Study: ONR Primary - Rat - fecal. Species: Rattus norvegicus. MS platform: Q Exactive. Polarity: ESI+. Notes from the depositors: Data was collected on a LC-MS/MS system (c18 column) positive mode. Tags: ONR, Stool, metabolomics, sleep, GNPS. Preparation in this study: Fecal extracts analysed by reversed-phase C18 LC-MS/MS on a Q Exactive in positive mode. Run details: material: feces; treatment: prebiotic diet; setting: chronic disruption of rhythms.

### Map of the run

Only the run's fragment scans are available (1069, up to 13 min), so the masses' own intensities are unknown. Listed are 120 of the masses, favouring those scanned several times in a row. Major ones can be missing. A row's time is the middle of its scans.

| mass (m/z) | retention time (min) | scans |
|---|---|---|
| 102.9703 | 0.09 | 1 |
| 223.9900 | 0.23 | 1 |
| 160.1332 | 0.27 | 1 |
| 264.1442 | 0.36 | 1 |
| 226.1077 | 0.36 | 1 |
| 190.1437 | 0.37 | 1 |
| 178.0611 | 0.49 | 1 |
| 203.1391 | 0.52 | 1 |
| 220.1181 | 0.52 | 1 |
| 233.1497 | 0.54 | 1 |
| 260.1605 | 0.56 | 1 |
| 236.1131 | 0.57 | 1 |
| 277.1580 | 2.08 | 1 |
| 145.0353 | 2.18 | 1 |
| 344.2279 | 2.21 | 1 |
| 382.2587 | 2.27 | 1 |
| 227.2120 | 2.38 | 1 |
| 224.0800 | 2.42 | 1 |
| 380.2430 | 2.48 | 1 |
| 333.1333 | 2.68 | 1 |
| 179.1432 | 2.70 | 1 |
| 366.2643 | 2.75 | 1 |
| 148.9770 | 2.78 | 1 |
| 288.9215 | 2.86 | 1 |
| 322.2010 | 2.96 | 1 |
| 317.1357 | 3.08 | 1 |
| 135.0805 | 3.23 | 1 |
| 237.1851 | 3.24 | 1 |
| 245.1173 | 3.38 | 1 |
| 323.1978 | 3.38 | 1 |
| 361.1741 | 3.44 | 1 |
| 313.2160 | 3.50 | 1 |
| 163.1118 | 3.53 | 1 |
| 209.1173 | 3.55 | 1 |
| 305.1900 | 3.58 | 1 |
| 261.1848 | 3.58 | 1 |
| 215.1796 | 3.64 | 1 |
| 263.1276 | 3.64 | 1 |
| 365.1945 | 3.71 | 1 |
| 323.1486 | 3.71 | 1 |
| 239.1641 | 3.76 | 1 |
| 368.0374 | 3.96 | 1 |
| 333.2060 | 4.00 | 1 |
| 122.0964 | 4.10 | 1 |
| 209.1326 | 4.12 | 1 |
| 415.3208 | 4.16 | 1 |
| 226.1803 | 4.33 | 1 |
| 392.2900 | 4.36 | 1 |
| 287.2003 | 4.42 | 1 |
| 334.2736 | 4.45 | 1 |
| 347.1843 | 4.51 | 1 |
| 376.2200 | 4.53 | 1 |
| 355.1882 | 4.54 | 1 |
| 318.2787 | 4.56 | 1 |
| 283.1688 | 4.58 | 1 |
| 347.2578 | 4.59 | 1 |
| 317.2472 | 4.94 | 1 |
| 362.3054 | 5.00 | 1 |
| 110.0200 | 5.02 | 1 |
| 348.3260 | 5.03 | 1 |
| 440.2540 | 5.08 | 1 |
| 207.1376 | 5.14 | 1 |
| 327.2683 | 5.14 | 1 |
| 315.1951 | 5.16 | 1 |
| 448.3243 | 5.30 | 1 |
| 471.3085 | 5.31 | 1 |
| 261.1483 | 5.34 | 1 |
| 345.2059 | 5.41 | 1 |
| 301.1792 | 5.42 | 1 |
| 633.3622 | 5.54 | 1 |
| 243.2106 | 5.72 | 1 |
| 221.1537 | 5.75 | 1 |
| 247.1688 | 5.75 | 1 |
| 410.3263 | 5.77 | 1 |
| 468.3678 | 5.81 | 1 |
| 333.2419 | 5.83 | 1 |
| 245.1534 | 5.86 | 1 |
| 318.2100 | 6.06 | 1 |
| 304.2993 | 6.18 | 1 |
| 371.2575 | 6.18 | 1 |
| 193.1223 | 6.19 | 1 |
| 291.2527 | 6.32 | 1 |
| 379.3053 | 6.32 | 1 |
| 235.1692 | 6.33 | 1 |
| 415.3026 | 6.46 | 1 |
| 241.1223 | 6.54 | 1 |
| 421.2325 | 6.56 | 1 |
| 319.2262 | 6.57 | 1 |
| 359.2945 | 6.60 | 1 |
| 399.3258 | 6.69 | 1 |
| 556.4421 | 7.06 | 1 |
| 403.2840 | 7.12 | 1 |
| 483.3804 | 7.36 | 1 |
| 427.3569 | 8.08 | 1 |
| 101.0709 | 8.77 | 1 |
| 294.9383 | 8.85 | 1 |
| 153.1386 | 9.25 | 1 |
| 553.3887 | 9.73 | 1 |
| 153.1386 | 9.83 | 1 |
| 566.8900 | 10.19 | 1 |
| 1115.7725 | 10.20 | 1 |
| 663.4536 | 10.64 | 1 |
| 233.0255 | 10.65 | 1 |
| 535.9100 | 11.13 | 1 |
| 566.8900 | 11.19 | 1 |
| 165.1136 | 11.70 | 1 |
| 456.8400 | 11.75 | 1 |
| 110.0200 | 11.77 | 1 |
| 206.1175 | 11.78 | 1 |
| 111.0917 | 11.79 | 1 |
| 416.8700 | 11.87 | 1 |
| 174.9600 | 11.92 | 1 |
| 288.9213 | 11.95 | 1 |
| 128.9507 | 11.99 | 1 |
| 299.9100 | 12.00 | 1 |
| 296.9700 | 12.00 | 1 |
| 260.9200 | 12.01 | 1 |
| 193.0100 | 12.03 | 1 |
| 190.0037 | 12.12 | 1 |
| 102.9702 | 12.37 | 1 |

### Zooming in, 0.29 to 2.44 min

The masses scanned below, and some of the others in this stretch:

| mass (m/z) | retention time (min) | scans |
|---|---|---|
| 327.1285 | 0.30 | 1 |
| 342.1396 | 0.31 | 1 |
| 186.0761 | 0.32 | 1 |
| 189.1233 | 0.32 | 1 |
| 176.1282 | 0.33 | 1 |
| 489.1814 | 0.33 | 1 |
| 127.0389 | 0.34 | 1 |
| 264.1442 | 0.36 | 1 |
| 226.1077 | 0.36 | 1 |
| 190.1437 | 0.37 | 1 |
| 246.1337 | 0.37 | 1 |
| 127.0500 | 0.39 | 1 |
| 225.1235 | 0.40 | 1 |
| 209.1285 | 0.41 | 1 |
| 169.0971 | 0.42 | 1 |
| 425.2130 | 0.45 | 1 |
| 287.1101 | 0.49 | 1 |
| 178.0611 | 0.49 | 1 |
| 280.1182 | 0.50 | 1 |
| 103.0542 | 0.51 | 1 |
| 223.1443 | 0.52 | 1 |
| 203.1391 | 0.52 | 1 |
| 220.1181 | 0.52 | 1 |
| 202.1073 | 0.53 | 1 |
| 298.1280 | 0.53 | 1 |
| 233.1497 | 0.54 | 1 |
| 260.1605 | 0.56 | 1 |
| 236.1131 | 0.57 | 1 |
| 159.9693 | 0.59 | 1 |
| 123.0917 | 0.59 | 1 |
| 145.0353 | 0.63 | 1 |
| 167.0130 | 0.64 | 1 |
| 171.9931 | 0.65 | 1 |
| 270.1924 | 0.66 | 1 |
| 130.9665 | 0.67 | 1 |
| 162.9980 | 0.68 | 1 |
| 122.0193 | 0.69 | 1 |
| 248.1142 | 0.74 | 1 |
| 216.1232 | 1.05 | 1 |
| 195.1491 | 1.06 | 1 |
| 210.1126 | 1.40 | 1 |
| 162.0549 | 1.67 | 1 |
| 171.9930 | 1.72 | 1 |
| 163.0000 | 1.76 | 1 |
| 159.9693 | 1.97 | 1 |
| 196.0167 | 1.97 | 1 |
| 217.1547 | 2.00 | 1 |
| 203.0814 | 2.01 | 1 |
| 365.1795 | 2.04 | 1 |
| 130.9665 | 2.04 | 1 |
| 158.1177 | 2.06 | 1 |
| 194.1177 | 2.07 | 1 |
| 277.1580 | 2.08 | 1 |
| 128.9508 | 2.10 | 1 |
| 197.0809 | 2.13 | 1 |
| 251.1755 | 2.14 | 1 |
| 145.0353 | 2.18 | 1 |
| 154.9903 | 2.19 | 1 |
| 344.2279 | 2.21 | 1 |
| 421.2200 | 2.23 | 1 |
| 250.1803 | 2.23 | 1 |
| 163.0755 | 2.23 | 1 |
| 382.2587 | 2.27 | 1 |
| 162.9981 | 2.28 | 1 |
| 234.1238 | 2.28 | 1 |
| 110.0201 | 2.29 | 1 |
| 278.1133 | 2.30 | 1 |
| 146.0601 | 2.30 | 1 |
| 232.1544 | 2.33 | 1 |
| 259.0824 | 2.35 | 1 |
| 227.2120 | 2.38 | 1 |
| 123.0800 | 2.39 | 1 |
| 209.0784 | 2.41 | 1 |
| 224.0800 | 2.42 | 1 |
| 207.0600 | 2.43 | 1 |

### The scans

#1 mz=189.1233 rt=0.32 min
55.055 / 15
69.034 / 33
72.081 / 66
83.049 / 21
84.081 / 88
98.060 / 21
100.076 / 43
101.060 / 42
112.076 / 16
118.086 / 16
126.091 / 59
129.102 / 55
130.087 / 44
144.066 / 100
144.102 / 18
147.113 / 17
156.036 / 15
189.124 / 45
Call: Tentatively N-alpha-acetyllysine, CC(=O)NC(CCCCN)C(=O)O (C8H16N2O3, [M+H]+). Estimated probability 0.69.
Possible structures for C8H16N2O3 [M+H]+ (probability):
N-alpha-acetyllysine, CC(=O)NC(CCCCN)C(=O)O (0.69)
something else (0.31)
Annotated peaks:
m/z 55.055 C4H7+ loss of C4H10N2O3
m/z 69.034 C4H5O+ loss of C4H12N2O2
m/z 72.081 C4H10N+ loss of C4H7NO3
m/z 83.049 C5H7O+ loss of C3H10N2O2
m/z 84.081 C5H10N+ loss of C3H7NO3
m/z 98.060 C5H8NO+ loss of C3H9NO2
m/z 100.076 C5H10NO+ loss of C3H7NO2
m/z 101.060 C5H9O2+ loss of C3H8N2O
m/z 112.076 C6H10NO+ loss of C2H7NO2
m/z 118.086 C5H12NO2+ loss of C3H5NO
m/z 126.091 C7H12NO+ loss of CH5NO2
m/z 129.102 C6H13N2O+ loss of C2H4O2
m/z 130.087 C6H12NO2+ loss of C2H5NO
m/z 144.066 C6H10NO3+ loss of C2H7N
m/z 144.102 C7H14NO2+ loss of CH3NO
m/z 147.113 C6H15N2O2+ loss of C2H2O
m/z 189.124 C8H17N2O3+ precursor

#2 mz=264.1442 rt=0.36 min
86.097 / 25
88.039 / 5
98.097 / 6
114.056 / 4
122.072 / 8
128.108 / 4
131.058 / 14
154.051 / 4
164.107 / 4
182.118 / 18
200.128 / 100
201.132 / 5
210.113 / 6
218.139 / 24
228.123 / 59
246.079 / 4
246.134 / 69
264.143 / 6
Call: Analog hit: a known compound | CC(C)CC(NC(C=O)C(O)C(O)C(O)CO)C(=O)O | [M+H]+ | delta -30.0106 | -CH2O. That gives C11H21NO6 ([M+H]+). The link is tentative.
Annotated peaks:
m/z 86.097 C5H12N+ loss of C6H10O6
m/z 88.039 C3H6NO2+ loss of C8H16O4
m/z 98.097 C6H12N+ loss of C5H10O6
m/z 114.056 C5H8NO2+ loss of C6H14O4
m/z 128.108 C7H14NO+ loss of C4H8O5
m/z 164.107 C10H14NO+
m/z 182.118 C10H16NO2+
m/z 200.128 C10H18NO3+ loss of CH2O2 + H2O
m/z 210.113 C11H16NO3+ loss of 3 H2O
m/z 218.139 C10H20NO4+ loss of CH2O2
m/z 228.123 C11H18NO4+ loss of 2 H2O
m/z 246.134 C11H20NO5+ loss of H2O
m/z 264.143 C11H22NO6+ precursor

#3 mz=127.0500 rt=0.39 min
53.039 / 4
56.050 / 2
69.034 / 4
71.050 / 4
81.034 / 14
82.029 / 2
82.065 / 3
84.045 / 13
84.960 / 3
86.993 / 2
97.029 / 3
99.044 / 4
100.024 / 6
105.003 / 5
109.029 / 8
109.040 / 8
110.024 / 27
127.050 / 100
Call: Ion C5H7N2O2+, likely [M+H]+ of C5H6N2O2; structure open. Estimated probability 0.98.
Possible structures for C5H6N2O2 [M+H]+ (probability):
Thymine, Cc1cnc(O)nc1O (0.35)
something else (0.65)
Annotated peaks:
m/z 53.039 C4H5+ loss of CH2N2O2
m/z 56.050 C3H6N+ loss of C2HNO2
m/z 69.034 C4H5O+ loss of CH2N2O
m/z 71.050 C4H7O+ loss of CN2O
m/z 82.029 C4H4NO+ loss of CH3NO
m/z 84.045 C4H6NO+ loss of HNCO
m/z 109.040 C5H5N2O+ loss of H2O
m/z 110.024 C5H4NO2+ loss of NH3
m/z 127.050 C5H7N2O2+ precursor

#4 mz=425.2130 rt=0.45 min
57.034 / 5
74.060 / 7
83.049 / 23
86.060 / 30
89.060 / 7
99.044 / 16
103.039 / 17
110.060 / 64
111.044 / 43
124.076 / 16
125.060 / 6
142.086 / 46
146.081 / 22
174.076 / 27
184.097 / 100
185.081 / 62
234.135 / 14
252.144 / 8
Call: Ranked ion formulas (unconfirmed): C17H33N2O10+, score 0.76. Assuming C17H33N2O10+: assigned ions: 252.144 C10H22NO6+, 234.135 C10H20NO5+, 185.081 C9H13O4+, 184.097 C9H14NO3+, 174.076 C7H12NO4+, 146.081 C6H12NO3+, 142.086 C7H12NO2+, 125.060 C7H9O2+, 124.076 C7H10NO+, 111.044 C6H7O2+, 110.060 C6H8NO+, 103.039 C4H7O3+, 99.044 C5H7O2+, 89.060 C4H9O2+, 86.060 C4H8NO+, 83.049 C5H7O+, 74.060 C3H8NO+, 57.034 C3H5O+.

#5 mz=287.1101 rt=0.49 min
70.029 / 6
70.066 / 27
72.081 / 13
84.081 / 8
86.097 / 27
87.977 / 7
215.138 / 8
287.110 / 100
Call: Low-mass fragments fit 86.097 C5H12N+, 84.081 C5H10N+, 72.081 C4H10N+, 70.066 C4H8N+, 70.029 C3H4NO+.

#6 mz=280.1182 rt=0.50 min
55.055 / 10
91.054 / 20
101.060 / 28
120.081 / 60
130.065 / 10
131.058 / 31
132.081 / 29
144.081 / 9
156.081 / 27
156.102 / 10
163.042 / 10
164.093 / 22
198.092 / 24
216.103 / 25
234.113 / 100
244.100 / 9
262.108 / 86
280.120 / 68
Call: The ion is C14H18NO5+. Estimated probability 0.99. Likely class: Carboxylic acids and derivatives.
Annotated peaks:
m/z 55.055 C4H7+
m/z 91.054 C7H7+ loss of C7H11NO5
m/z 101.060 C5H9O2+ loss of C9H9NO3
m/z 120.081 C8H10N+ loss of C6H8O5
m/z 130.065 C9H8N+ loss of C5H10O5
m/z 132.081 C9H10N+ loss of C5H8O5
m/z 144.081 C10H10N+ loss of C4H8O5
m/z 156.081 C11H10N+ loss of C3H8O5
m/z 156.102 C8H14NO2+ loss of C6H4O3
m/z 198.092 C13H12NO+
m/z 216.103 C13H14NO2+ loss of CH2O2 + H2O
m/z 234.113 C13H16NO3+ loss of CH2O2
m/z 262.108 C14H16NO4+ loss of H2O
m/z 280.120 C14H18NO5+ precursor

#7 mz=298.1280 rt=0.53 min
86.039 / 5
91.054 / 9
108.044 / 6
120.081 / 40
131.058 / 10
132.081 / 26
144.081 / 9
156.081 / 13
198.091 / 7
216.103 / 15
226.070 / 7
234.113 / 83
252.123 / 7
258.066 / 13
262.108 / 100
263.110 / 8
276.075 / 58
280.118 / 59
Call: Ion C14H20NO6+, likely [M+H]+ of C14H19NO6; structure open. Estimated probability 0.94. Likely class: Carboxylic acids and derivatives.
Possible structures for C14H19NO6 [M+H]+ (probability):
O=C(O)C(Cc1ccccc1)NCC1(O)OCC(O)C1O (0.24)
O=C(O)C(Cc1ccccc1)NCC(=O)C(O)C(O)CO (0.19)
something else (0.57)
Annotated peaks:
m/z 91.054 C7H7+
m/z 108.044 C6H6NO+ loss of C8H14O5
m/z 120.081 C8H10N+ loss of C6H10O6
m/z 132.081 C9H10N+ loss of C5H10O6
m/z 144.081 C10H10N+ loss of C4H10O6
m/z 156.081 C11H10N+
m/z 198.091 C13H12NO+
m/z 216.103 C13H14NO2+
m/z 234.113 C13H16NO3+ loss of CH2O2 + H2O
m/z 252.123 C13H18NO4+ loss of CH2O2
m/z 262.108 C14H16NO4+ loss of 2 H2O
m/z 280.118 C14H18NO5+ loss of H2O

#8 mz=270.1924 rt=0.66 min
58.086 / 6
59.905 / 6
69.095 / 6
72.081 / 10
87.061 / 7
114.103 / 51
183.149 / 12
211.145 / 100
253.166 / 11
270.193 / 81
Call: Ion C12H24N5O2+, likely [M+H]+ of C12H23N5O2; structure open. Estimated probability 0.79.
Possible structures for C12H23N5O2 [M+H]+ (probability):
cyclo(L-Leu-Arg), CC(C)CC1NC(=O)C(CCCNC(=N)N)NC1=O (0.14)
something else (0.86)
Annotated peaks:
m/z 72.081 C4H10N+ loss of C8H14N4O2
m/z 114.103 C5H12N3+ loss of C7H12N2O2
m/z 183.149 C10H19N2O+ loss of C2H5N3O
m/z 211.145 C11H19N2O2+ loss of CH5N3
m/z 253.166 C12H21N4O2+ loss of NH3
m/z 270.193 C12H24N5O2+ precursor

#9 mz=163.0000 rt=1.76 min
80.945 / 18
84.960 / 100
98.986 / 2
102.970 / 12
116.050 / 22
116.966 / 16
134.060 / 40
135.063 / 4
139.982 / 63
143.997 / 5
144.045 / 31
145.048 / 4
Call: Likely inorganic or metal-containing ion. Estimated probability 0.80.

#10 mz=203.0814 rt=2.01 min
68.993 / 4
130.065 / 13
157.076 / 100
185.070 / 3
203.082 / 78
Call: The ion is C11H11N2O2+. Estimated probability 1.00.
Possible structures for C11H10N2O2 [M+H]+ (probability):
Imino-tryptophan, N=C(Cc1c[nH]c2ccccc12)C(=O)O (0.11)
something else (0.89)
Annotated peaks:
m/z 130.065 C9H8N+ loss of C2H3NO2
m/z 157.076 C10H9N2+ loss of CH2O2
m/z 203.082 C11H11N2O2+ precursor

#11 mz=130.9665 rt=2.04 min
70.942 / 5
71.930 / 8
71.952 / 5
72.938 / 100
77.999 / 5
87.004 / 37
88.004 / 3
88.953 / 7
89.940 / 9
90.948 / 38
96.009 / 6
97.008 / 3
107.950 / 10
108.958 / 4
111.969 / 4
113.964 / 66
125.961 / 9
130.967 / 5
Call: Likely inorganic or metal-containing ion. Estimated probability 0.80.

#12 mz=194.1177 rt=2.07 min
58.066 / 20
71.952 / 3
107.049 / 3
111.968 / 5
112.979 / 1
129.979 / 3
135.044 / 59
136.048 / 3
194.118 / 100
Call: [M]+ of C11H16NO2; a weak lead is (4-carboxyphenyl)methyl-trimethylazanium, C[N+](C)(C)Cc1ccc(C(=O)O)cc1 or something close to it. Estimated probability 0.52.
Possible structures for C11H16NO2 [M]+ (probability):
(4-carboxyphenyl)methyl-trimethylazanium, C[N+](C)(C)Cc1ccc(C(=O)O)cc1 (0.48)
(3-carboxyphenyl)methyl-trimethylazanium, C[N+](C)(C)Cc1cccc(C(=O)O)c1 (0.06)
something else (0.46)
Annotated peaks:
m/z 58.066 C3H8N+ loss of C8H8O2
m/z 107.049 C7H7O+ loss of C4H9NO
m/z 135.044 C8H7O2+ loss of C3H9N
m/z 194.118 C11H16NO2+ precursor

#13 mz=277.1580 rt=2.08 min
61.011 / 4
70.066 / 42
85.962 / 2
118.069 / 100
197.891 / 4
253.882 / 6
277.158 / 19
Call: Ion C12H25N2O3S+, likely [M+H]+ of C12H24N2O3S; structure open. Estimated probability 0.99. Likely class: Carboxylic acids and derivatives.
Annotated peaks:
m/z 61.011 C2H5S+
m/z 70.066 C4H8N+
m/z 118.069 C5H12NS+ loss of C7H13NO3
m/z 277.158 C12H25N2O3S+ precursor

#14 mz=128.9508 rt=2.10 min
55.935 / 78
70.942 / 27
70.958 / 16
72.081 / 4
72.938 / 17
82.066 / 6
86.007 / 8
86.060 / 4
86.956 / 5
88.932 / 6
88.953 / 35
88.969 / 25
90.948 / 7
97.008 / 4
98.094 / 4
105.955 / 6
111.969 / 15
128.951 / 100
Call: Likely inorganic or metal-containing ion. Estimated probability 0.80.

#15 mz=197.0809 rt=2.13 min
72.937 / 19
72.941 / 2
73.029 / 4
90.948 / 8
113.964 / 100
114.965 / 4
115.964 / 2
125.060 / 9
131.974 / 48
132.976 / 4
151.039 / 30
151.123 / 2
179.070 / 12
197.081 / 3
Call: Ion C10H13O4+, likely [M+H]+ of C10H12O4; structure open. Some main peaks are unassigned, so the spectrum may be mixed.

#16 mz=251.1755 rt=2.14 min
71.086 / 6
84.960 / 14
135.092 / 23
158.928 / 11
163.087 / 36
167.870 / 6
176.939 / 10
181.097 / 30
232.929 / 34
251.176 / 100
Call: Ion C14H23N2O2+, likely [M+H]+ of C14H22N2O2; structure open. Estimated probability 0.89. Likely class: Benzene and substituted derivatives.
Annotated peaks:
m/z 71.086 C5H11+ loss of C9H12N2O2
m/z 135.092 C8H11N2+ loss of C6H12O2
m/z 163.087 C9H11N2O+ loss of C5H12O
m/z 181.097 C9H13N2O2+ loss of C5H10
m/z 251.176 C14H23N2O2+ precursor

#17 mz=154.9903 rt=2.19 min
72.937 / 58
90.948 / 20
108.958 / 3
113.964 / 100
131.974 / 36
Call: Likely inorganic or metal-containing ion. Estimated probability 0.80.

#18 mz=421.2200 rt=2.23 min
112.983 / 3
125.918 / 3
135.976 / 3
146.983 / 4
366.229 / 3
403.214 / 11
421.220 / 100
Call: The ion is C21H34NaO7+. A better scan would help confirm this.

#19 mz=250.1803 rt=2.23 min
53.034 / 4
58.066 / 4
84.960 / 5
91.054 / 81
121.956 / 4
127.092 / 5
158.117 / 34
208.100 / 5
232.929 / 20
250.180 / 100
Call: Ion C15H24NO2+, likely [M]+ of C15H24NO2; structure open. Estimated probability 0.88. Likely class: Benzene and substituted derivatives.
Possible structures for C15H24NO2 [M]+ (probability):
C[N+](C)(CCCCCC(=O)O)Cc1ccccc1 (in silico) (0.23)
something else (0.77)
Annotated peaks:
m/z 58.066 C3H8N+ loss of C12H16O2
m/z 91.054 C7H7+ loss of C8H17NO2
m/z 158.117 C8H16NO2+ loss of C7H8
m/z 250.180 C15H24NO2+ precursor

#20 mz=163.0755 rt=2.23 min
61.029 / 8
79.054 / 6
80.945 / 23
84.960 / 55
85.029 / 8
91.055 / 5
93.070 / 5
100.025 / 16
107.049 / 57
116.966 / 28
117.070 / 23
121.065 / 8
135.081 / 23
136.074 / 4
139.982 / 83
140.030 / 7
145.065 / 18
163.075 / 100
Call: The ion is C10H11O2+.

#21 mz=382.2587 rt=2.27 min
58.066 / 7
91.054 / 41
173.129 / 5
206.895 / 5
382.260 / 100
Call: Tentative composition C21H36NO5+. Estimated probability 0.76.
Possible structures for C21H35NO5 [M+H]+ (probability):
CC(C)C(COCc1ccccc1)CC(O)C(CC(CO)C(C)C)[N+](=O)[O-] (0.14)
something else (0.86)
Annotated peaks:
m/z 58.066 C3H8N+
m/z 91.054 C7H7+
m/z 382.260 C21H36NO5+ precursor

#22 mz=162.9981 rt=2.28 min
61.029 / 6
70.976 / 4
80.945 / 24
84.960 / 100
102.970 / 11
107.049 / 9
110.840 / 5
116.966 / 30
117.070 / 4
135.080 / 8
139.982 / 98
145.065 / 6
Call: Likely inorganic or metal-containing ion. Estimated probability 0.80.

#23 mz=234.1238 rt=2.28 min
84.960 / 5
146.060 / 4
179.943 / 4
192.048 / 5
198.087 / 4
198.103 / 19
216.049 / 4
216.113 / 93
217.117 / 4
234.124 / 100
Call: Tentative composition C12H16N3O2+. Estimated probability 0.62.
Annotated peaks:
m/z 146.060 C9H8NO+ loss of C3H8N2O
m/z 198.103 C12H12N3+ loss of 2 H2O
m/z 216.113 C12H14N3O+ loss of H2O
m/z 234.124 C12H16N3O2+ precursor

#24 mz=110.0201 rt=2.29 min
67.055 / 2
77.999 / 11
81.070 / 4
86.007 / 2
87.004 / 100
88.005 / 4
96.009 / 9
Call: Likely inorganic or metal-containing ion. A better scan would help confirm this. Estimated probability 0.90.

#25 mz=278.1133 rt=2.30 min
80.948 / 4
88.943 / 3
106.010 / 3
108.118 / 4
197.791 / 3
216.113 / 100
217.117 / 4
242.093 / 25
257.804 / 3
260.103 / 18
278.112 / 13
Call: Ion C13H16N3O4+, likely [M+H]+ of C13H15N3O4; structure open. Estimated probability 0.72.
Annotated peaks:
m/z 216.113 C12H14N3O+ loss of CH2O3
m/z 242.093 C13H12N3O2+ loss of 2 H2O
m/z 260.103 C13H14N3O3+ loss of H2O
m/z 278.112 C13H16N3O4+ precursor

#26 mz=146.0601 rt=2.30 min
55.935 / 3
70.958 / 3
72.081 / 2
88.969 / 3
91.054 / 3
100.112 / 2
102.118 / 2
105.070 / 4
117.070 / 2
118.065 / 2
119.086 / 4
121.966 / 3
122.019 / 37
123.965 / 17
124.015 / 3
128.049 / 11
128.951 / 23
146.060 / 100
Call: Tentative composition C9H8NO+.

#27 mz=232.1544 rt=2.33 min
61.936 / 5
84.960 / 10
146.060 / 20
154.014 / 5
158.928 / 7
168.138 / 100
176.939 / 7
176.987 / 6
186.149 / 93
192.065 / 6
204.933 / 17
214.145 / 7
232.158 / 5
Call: Tentative composition C11H22NO4+. Estimated probability 0.90. Likely class: Carboxylic acids and derivatives. A better scan would help confirm this.
Annotated peaks:
m/z 168.138 C10H18NO+ loss of CH2O2 + H2O
m/z 186.149 C10H20NO2+ loss of CH2O2
m/z 214.145 C11H20NO3+ loss of H2O

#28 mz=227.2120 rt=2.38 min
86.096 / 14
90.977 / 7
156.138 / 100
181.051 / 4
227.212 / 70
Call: The ion is C13H27N2O+. Estimated probability 0.99.
Annotated peaks:
m/z 86.096 C5H12N+ loss of C8H15NO
m/z 156.138 C9H18NO+ loss of C4H9N
m/z 227.212 C13H27N2O+ precursor

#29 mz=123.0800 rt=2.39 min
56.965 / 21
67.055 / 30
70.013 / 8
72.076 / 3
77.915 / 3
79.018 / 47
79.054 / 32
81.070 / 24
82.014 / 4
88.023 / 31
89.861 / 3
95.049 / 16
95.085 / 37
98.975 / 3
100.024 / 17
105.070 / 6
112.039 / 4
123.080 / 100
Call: Ion C8H11O+, likely [M+H]+ of C8H10O; structure open. Estimated probability 0.85.
Annotated peaks:
m/z 67.055 C5H7+ loss of C3H4O
m/z 79.018 C5H3O+ loss of C3H8
m/z 79.054 C6H7+ loss of C2H4O
m/z 81.070 C6H9+ loss of C2H2O
m/z 95.049 C6H7O+ loss of C2H4
m/z 95.085 C7H11+ loss of CO
m/z 105.070 C8H9+ loss of H2O
m/z 123.080 C8H11O+ precursor

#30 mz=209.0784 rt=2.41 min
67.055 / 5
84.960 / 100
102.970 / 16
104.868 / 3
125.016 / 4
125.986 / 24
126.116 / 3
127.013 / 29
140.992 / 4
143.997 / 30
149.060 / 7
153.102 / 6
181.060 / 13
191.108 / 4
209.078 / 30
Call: Tentative composition C9H14NaO4+. Another ion of the same compound would help confirm this. Some main peaks are unassigned, so the spectrum may be mixed.

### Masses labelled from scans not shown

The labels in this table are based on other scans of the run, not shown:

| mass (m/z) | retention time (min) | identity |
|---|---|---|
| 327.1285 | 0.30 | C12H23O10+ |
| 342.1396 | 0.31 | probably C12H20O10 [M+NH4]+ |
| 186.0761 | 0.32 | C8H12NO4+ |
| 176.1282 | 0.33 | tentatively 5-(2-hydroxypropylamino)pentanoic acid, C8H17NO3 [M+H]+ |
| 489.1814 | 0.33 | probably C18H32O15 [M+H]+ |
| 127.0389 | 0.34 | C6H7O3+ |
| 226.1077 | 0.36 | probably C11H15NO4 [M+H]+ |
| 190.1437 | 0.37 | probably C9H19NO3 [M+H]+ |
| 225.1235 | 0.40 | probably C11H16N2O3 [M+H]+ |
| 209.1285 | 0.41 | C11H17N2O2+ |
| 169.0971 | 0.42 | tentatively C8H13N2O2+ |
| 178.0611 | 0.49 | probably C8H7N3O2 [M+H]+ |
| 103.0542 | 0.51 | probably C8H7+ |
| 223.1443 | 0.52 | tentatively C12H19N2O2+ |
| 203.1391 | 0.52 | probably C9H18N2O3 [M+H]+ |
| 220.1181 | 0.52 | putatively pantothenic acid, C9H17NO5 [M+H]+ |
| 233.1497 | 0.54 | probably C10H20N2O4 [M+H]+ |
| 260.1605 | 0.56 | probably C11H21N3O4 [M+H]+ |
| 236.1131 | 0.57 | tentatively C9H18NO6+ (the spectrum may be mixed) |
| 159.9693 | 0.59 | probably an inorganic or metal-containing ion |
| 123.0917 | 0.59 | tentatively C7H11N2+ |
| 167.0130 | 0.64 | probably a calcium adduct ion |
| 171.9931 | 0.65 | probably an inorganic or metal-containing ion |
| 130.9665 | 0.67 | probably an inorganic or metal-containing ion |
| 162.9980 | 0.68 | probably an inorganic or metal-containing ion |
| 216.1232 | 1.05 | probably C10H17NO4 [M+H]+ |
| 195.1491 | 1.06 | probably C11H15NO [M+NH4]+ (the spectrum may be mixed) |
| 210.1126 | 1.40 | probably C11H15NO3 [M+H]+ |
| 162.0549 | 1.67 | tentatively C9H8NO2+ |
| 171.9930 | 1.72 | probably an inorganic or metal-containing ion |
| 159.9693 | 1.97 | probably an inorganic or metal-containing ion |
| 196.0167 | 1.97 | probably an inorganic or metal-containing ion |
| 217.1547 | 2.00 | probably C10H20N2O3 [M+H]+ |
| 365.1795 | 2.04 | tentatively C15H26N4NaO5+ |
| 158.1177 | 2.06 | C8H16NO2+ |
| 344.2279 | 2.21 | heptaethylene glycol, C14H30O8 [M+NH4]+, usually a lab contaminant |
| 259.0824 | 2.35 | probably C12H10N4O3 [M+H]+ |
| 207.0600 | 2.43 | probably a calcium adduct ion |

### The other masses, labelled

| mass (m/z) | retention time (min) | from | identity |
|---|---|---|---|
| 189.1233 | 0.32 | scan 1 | tentatively N-alpha-acetyllysine, C8H16N2O3 [M+H]+ |
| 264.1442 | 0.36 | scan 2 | probably C11H21NO6 [M+H]+ |
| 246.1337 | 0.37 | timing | probably [M+H-H2O]+ of the molecule that gives 264.1442 (C11H21NO6) |
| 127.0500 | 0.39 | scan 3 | probably C5H6N2O2 [M+H]+ |
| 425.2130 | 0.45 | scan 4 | unknown |
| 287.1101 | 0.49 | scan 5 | unknown |
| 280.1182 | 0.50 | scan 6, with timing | probably [M+H-H2O]+ of the molecule that gives 298.1280 (C14H19NO6) |
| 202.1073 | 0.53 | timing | probably [M+H-H2O]+ of the molecule that gives 220.1181 (putatively pantothenic acid) |
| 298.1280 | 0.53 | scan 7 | probably C14H19NO6 [M+H]+ |
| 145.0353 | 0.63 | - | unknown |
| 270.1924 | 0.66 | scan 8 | probably C12H23N5O2 [M+H]+ |
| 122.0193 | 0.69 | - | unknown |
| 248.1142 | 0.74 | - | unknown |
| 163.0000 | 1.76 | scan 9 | probably an inorganic or metal-containing ion |
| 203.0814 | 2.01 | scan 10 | C11H11N2O2+ |
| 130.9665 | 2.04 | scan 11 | probably an inorganic or metal-containing ion |
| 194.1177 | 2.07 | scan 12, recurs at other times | tentatively (4-carboxyphenyl)methyl-trimethylazanium or an isomer, C11H16NO2 [M]+, usually a lab contaminant (perhaps background, or a peak's tail) |
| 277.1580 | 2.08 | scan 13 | probably C12H24N2O3S [M+H]+ |
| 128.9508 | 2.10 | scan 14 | probably an inorganic or metal-containing ion |
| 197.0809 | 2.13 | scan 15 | probably C10H12O4 [M+H]+ (the spectrum may be mixed) |
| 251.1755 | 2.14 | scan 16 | probably C14H22N2O2 [M+H]+ |
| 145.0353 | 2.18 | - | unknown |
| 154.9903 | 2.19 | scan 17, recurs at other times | probably an inorganic or metal-containing ion (perhaps background, or a peak's tail) |
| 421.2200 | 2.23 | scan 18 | probably C21H34NaO7+ |
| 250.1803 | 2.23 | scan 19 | probably C15H24NO2 [M]+ |
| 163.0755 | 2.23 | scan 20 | probably C10H11O2+ |
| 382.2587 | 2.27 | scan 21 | tentatively C21H36NO5+ |
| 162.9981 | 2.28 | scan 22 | probably an inorganic or metal-containing ion |
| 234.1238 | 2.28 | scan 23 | tentatively C12H16N3O2+ |
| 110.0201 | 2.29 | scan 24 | probably an inorganic or metal-containing ion |
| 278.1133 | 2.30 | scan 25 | probably C13H15N3O4 [M+H]+ |
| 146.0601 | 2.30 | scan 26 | tentatively C9H8NO+ |
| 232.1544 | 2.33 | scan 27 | tentatively C11H22NO4+ |
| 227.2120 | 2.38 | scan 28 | C13H27N2O+ |
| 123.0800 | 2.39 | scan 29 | probably C8H10O [M+H]+ |
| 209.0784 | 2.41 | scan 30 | tentatively C9H14NaO4+ (the spectrum may be mixed) |
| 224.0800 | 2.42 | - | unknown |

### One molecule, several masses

- At 0.36 min, 2 masses probably come from one molecule, C11H21NO6: 264.1442 [M+H]+ and 246.1337 [M+H-H2O]+.
- At 0.52 min, 2 masses probably come from one molecule, putatively pantothenic acid (C9H17NO5): 220.1181 [M+H]+ and 202.1073 [M+H-H2O]+.
- At 0.53 min, 2 masses probably come from one molecule, C14H19NO6: 298.1280 [M+H]+ and 280.1182 [M+H-H2O]+.